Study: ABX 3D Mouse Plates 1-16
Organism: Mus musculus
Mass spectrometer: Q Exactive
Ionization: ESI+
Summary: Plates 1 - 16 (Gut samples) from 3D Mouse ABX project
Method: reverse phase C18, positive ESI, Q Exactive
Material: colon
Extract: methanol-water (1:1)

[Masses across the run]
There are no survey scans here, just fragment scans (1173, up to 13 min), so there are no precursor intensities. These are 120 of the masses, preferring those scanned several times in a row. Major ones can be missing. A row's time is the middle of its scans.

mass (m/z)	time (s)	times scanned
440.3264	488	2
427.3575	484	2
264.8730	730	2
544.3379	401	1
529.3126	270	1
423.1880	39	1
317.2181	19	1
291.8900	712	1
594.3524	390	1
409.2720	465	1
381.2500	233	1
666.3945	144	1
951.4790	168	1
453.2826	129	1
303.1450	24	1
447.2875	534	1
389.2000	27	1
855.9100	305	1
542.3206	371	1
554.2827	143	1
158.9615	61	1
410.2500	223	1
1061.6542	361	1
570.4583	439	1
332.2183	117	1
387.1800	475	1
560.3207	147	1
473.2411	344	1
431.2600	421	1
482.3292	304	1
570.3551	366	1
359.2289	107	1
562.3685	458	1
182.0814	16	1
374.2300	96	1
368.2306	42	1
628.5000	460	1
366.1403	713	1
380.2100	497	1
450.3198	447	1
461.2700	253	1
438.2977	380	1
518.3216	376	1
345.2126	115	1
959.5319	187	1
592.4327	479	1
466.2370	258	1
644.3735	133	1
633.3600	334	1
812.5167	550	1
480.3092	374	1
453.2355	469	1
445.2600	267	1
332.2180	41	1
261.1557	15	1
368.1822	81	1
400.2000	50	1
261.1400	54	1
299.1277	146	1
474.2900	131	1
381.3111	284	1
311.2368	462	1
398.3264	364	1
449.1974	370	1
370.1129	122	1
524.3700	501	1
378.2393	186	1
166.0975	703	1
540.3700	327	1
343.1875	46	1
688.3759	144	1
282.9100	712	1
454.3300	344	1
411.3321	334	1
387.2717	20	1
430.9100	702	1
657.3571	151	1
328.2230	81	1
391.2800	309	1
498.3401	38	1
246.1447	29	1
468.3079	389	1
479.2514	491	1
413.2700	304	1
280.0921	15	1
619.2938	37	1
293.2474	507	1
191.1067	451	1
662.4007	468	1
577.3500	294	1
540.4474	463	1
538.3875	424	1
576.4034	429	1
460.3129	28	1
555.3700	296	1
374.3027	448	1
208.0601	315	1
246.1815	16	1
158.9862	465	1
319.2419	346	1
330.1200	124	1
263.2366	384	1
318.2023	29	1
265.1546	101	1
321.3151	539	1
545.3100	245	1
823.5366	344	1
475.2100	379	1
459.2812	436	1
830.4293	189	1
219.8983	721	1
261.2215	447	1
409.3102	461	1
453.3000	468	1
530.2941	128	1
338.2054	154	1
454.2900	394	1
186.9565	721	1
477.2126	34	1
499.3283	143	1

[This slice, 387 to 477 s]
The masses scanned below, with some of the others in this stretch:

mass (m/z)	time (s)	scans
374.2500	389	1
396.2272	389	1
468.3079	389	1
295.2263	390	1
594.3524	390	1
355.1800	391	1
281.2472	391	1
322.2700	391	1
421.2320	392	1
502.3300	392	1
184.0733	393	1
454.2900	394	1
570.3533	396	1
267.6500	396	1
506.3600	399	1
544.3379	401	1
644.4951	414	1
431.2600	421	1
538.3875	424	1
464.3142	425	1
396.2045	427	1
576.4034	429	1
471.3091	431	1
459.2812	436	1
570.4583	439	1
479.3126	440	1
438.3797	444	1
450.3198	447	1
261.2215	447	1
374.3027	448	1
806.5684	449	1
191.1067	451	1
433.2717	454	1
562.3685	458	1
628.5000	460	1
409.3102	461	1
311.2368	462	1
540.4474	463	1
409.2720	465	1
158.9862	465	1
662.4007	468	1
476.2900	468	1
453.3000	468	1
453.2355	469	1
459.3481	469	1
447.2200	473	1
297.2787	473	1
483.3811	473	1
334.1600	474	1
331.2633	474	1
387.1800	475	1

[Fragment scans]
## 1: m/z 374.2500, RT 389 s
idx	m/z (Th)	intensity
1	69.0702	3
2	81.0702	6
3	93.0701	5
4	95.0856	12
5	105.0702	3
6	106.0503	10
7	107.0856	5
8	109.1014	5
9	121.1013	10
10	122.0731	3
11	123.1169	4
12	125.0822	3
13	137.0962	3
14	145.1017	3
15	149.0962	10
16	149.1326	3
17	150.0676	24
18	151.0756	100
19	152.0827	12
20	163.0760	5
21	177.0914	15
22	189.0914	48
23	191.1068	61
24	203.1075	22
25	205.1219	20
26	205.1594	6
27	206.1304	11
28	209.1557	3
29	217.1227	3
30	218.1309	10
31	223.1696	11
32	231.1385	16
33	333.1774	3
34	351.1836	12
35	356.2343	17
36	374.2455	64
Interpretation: Small ions: 149.0962 C10H13O+, 121.1013 C9H13+, 106.0503 C3H8NO3+, 95.0856 C7H11+, 81.0702 C6H9+.

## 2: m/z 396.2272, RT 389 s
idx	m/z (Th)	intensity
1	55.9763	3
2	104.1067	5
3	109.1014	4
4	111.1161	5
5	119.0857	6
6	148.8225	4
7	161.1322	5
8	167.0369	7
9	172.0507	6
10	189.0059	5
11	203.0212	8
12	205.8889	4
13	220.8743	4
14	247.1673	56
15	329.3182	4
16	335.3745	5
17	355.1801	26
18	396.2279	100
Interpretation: Small ions: 161.1322 C12H17+, 119.0857 C9H11+, 109.1014 C8H13+, 104.1067 C5H14NO+.

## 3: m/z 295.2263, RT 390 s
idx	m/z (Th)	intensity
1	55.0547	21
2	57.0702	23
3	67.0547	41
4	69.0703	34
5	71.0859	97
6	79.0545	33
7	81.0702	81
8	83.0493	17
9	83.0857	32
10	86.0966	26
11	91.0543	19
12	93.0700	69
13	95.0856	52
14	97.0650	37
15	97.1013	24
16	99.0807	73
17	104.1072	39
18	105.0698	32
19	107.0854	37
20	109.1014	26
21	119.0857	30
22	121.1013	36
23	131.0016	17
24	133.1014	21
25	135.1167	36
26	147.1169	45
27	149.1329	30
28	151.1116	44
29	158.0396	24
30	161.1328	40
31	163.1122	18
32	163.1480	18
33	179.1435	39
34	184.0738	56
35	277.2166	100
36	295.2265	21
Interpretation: Neutral losses: H2O to 277.2166. Small ions: 99.0807 C6H11O+, 95.0856 C7H11+, 93.0700 C7H9+, 81.0702 C6H9+, 71.0859 C5H11+.

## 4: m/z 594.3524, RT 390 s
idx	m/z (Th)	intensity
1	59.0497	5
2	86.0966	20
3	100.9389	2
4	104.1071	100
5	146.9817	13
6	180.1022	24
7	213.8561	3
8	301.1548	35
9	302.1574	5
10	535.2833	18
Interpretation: Assigned ions: 301.1548 C13H27NaO4P+, 180.1022 C10H14NO2+, 104.1071 C5H14NO+. A weak lead: LPC 22:4, C30H54NO7P, [M+Na]+.

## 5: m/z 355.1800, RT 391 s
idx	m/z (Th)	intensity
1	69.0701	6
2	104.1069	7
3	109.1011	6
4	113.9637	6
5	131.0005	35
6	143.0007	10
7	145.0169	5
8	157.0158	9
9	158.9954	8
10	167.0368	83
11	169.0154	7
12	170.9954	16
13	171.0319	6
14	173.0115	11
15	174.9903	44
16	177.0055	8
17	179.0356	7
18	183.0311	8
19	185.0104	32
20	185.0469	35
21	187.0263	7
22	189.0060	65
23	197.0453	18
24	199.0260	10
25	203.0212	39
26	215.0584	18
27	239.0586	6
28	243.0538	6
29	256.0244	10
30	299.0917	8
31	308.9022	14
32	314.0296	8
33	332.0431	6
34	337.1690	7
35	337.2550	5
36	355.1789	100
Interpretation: Small ions: 109.1011 C8H13+, 104.1069 C5H14NO+, 69.0701 C5H9+.

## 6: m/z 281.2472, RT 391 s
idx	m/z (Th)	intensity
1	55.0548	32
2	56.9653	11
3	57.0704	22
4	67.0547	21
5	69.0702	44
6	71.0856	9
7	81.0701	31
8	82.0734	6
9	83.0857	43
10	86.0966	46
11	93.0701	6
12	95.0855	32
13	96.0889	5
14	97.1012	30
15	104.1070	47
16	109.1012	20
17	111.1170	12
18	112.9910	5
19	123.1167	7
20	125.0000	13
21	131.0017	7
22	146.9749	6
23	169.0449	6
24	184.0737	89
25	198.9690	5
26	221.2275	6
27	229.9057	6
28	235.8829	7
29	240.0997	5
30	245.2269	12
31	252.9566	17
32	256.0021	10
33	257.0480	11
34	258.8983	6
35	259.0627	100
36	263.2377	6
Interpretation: Neutral losses: 2 H2O to 245.2269. Small ions: 95.0855 C7H11+, 83.0857 C6H11+, 81.0701 C6H9+, 69.0702 C5H9+, 55.0548 C4H7+.

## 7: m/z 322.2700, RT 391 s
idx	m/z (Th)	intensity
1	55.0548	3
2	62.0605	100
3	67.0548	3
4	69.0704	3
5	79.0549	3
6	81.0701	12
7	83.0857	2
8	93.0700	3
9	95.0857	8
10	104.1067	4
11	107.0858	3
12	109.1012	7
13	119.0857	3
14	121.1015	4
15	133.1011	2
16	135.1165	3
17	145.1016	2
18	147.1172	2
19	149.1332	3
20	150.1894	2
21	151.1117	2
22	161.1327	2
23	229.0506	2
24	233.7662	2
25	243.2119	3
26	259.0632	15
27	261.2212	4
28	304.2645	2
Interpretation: Small ions: 109.1012 C8H13+, 95.0857 C7H11+, 81.0701 C6H9+, 62.0605 C2H8NO+.

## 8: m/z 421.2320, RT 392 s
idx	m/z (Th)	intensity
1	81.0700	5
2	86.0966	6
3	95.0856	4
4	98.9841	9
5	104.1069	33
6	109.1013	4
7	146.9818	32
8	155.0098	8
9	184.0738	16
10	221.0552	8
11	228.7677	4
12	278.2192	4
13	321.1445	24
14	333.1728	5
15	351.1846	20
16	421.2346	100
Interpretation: Small ions: 109.1013 C8H13+, 104.1069 C5H14NO+, 95.0856 C7H11+, 86.0966 C5H12N+, 81.0700 C6H9+.

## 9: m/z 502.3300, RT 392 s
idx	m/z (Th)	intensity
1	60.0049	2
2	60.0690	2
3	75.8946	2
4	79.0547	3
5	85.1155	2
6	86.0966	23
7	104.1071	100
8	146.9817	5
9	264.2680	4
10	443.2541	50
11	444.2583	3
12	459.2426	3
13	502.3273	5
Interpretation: Assigned ions: 443.2541 C21H41NaO6P+, 104.1071 C5H14NO+. C24H50NNaO6P+; most likely C24H50NO6P as [M+Na]+. No structure assigned.

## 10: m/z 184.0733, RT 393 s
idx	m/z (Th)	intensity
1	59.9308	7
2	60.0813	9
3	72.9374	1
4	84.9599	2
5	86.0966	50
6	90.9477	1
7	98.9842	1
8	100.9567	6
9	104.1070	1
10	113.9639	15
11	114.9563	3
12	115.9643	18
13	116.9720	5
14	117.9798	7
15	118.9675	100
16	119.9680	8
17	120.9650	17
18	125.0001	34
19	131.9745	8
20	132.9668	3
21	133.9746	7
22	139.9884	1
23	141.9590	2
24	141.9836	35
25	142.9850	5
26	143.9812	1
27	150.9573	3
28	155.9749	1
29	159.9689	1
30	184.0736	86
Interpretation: Neutral losses: C3H9N to 125.0001, H3PO4 to 86.0966. Peaks explained: 125.0001 C2H6O4P+, 86.0966 C5H12N+, 60.0813 C3H10N+. The ion is C5H15NO4P+. Possibly formed in the source. Much of the strong signal is not assigned to this ion.

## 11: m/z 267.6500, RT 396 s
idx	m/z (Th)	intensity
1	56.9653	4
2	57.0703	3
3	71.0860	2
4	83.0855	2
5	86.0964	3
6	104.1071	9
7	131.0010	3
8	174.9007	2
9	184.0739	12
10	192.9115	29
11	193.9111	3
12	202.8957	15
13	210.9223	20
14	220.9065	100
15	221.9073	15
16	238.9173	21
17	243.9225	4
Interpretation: Likely inorganic or metal-containing ion.

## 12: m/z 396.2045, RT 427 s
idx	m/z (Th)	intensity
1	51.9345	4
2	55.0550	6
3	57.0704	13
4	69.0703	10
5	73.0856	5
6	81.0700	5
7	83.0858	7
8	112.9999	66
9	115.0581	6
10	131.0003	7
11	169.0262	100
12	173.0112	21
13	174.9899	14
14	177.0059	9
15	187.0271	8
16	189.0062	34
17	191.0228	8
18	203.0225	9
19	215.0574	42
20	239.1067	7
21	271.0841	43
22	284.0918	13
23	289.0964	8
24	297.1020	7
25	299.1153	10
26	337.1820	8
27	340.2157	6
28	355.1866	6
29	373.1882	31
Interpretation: Small ions: 83.0858 C6H11+, 81.0700 C6H9+, 69.0703 C5H9+, 57.0704 C4H9+, 55.0550 C4H7+.

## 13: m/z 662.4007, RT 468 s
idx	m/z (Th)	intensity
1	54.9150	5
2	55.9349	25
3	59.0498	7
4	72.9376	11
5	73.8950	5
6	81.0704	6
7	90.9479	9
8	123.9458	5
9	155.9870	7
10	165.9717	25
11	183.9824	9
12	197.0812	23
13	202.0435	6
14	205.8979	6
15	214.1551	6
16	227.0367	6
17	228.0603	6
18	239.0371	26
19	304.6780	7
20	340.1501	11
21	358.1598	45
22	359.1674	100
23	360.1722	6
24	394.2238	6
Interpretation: Small ions: 81.0704 C6H9+, 59.0498 C3H7O+.

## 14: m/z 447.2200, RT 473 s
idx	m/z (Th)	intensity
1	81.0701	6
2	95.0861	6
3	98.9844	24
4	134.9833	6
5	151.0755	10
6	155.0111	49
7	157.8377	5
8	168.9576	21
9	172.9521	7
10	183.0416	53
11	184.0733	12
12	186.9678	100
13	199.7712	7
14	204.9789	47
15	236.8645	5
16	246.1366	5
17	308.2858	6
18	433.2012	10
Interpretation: Small ions: 95.0861 C7H11+, 81.0701 C6H9+.

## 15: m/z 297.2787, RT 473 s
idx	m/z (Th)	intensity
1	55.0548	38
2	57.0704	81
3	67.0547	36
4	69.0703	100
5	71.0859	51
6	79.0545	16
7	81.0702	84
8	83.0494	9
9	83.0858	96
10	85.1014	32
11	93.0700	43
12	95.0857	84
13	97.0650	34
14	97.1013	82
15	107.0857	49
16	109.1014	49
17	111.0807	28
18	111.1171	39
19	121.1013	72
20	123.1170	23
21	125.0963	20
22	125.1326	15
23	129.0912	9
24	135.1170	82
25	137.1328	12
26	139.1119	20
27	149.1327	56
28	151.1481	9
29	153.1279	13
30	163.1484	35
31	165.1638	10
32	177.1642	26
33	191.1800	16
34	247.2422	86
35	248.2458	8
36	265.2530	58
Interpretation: Neutral losses: CH4O to 265.2530. A weak lead: FA 18:1 methyl ester, C19H36O2, [M+H]+.

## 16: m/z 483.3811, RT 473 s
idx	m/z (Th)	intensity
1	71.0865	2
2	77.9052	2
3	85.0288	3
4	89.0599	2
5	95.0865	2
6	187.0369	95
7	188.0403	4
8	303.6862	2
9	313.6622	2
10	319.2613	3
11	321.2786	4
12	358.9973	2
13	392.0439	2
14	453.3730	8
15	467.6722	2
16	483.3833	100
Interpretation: Ion formula probably C30H52NaO3+. A better scan would help confirm this.
Chance of each structure for C30H52O3 [M+Na]+:
- Protopanaxadiol, CC(C)=CCCC(C)(O)C1CCC2(C)C1C(O)CC1C3(C)CCC(O)C(C)(C)C3CCC12C, p=21%
- something else, p=79%

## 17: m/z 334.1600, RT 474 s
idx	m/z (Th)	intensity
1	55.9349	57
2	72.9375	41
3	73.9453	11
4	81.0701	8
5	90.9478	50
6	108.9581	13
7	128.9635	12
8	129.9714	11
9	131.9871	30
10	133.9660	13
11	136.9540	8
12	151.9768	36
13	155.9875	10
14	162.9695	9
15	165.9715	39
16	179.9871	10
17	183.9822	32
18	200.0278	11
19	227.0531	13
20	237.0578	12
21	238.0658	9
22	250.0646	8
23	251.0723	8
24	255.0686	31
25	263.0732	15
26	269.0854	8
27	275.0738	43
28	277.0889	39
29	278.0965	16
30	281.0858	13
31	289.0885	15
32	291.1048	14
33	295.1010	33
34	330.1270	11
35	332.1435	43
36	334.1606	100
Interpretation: Reads as iron adduct ion (FeC15H33NOCl+).

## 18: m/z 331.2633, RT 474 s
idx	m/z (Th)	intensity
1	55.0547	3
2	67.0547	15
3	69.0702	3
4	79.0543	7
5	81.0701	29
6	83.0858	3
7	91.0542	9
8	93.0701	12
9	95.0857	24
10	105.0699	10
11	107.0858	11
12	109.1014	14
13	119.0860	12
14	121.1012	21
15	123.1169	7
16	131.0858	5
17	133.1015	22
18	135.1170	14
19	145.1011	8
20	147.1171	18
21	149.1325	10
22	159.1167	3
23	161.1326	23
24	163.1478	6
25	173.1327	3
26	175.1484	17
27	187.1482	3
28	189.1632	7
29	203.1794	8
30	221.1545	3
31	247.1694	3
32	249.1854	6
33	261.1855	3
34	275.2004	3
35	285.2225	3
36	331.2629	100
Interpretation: Neutral losses: C2H6O to 285.2225, C4H8 to 275.2004. Peaks explained: 161.1326 C12H17+, 147.1171 C11H15+, 133.1015 C10H13+, 121.1012 C9H13+, 95.0857 C7H11+, 81.0701 C6H9+. A weak lead: FA 22:4;O, C22H36O3, [M+H-H2O]+.

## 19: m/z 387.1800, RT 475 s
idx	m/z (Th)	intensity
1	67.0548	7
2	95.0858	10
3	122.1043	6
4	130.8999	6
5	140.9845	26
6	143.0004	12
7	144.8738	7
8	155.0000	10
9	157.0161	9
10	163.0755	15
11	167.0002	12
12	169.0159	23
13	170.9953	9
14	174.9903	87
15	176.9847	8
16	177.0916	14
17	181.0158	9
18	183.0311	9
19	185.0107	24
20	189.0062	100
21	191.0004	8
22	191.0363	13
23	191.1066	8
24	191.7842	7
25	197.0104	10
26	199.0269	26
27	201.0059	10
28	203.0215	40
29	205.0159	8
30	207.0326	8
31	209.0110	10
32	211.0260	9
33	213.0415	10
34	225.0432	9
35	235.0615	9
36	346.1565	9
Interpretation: Likely metal adduct ion. A better scan would help confirm this.

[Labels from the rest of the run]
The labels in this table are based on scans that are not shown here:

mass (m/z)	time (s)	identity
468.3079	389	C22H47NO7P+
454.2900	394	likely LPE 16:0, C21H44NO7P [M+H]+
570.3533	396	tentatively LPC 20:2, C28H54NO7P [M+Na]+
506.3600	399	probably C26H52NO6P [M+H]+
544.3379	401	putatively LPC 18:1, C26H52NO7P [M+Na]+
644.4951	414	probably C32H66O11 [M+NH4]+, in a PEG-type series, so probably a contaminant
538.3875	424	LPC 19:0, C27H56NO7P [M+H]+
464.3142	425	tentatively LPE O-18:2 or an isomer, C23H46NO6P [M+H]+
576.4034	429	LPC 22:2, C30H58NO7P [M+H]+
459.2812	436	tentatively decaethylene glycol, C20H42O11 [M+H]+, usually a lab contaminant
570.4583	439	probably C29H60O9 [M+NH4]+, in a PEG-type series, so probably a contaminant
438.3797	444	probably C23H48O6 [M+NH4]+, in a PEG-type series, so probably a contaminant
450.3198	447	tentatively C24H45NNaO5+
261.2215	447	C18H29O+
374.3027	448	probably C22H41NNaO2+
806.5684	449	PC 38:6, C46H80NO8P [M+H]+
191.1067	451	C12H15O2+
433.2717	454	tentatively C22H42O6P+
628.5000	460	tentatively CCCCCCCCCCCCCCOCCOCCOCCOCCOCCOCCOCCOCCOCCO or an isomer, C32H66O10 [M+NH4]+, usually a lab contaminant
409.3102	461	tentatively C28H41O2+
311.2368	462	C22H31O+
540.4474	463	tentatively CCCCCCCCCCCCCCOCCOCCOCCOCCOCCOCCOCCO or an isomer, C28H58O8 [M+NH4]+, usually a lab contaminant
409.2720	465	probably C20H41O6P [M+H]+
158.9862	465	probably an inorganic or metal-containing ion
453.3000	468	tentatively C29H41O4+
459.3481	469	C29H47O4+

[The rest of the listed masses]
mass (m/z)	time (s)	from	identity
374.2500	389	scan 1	unassigned
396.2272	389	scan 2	unassigned
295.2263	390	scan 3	unassigned
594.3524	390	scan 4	tentatively LPC 22:4, C30H54NO7P [M+Na]+
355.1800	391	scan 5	unassigned
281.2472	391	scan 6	unassigned
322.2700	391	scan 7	unassigned
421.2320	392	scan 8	unassigned
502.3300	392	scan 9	probably C24H50NO6P [M+Na]+
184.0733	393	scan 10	probably C5H15NO4P+ (the spectrum may be mixed)
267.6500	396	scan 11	probably an inorganic or metal-containing ion
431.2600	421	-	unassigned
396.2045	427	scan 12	unassigned
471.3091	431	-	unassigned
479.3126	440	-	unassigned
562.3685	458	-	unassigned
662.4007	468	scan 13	unassigned
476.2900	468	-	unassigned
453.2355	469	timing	probably [M+2Na-H]+ of the molecule that gives 409.2720 (C20H41O6P)
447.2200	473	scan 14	unassigned
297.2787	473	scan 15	tentatively FA 18:1 methyl ester, C19H36O2 [M+H]+
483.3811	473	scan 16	tentatively C30H52NaO3+
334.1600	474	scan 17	probably an iron adduct ion
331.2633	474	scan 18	tentatively FA 22:4;O, C22H36O3 [M+H-H2O]+
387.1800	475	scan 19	probably a metal adduct ion

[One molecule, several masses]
- At 465 s, 2 masses probably come from one molecule, C20H41O6P: 409.2720 [M+H]+ and 453.2355 [M+2Na-H]+.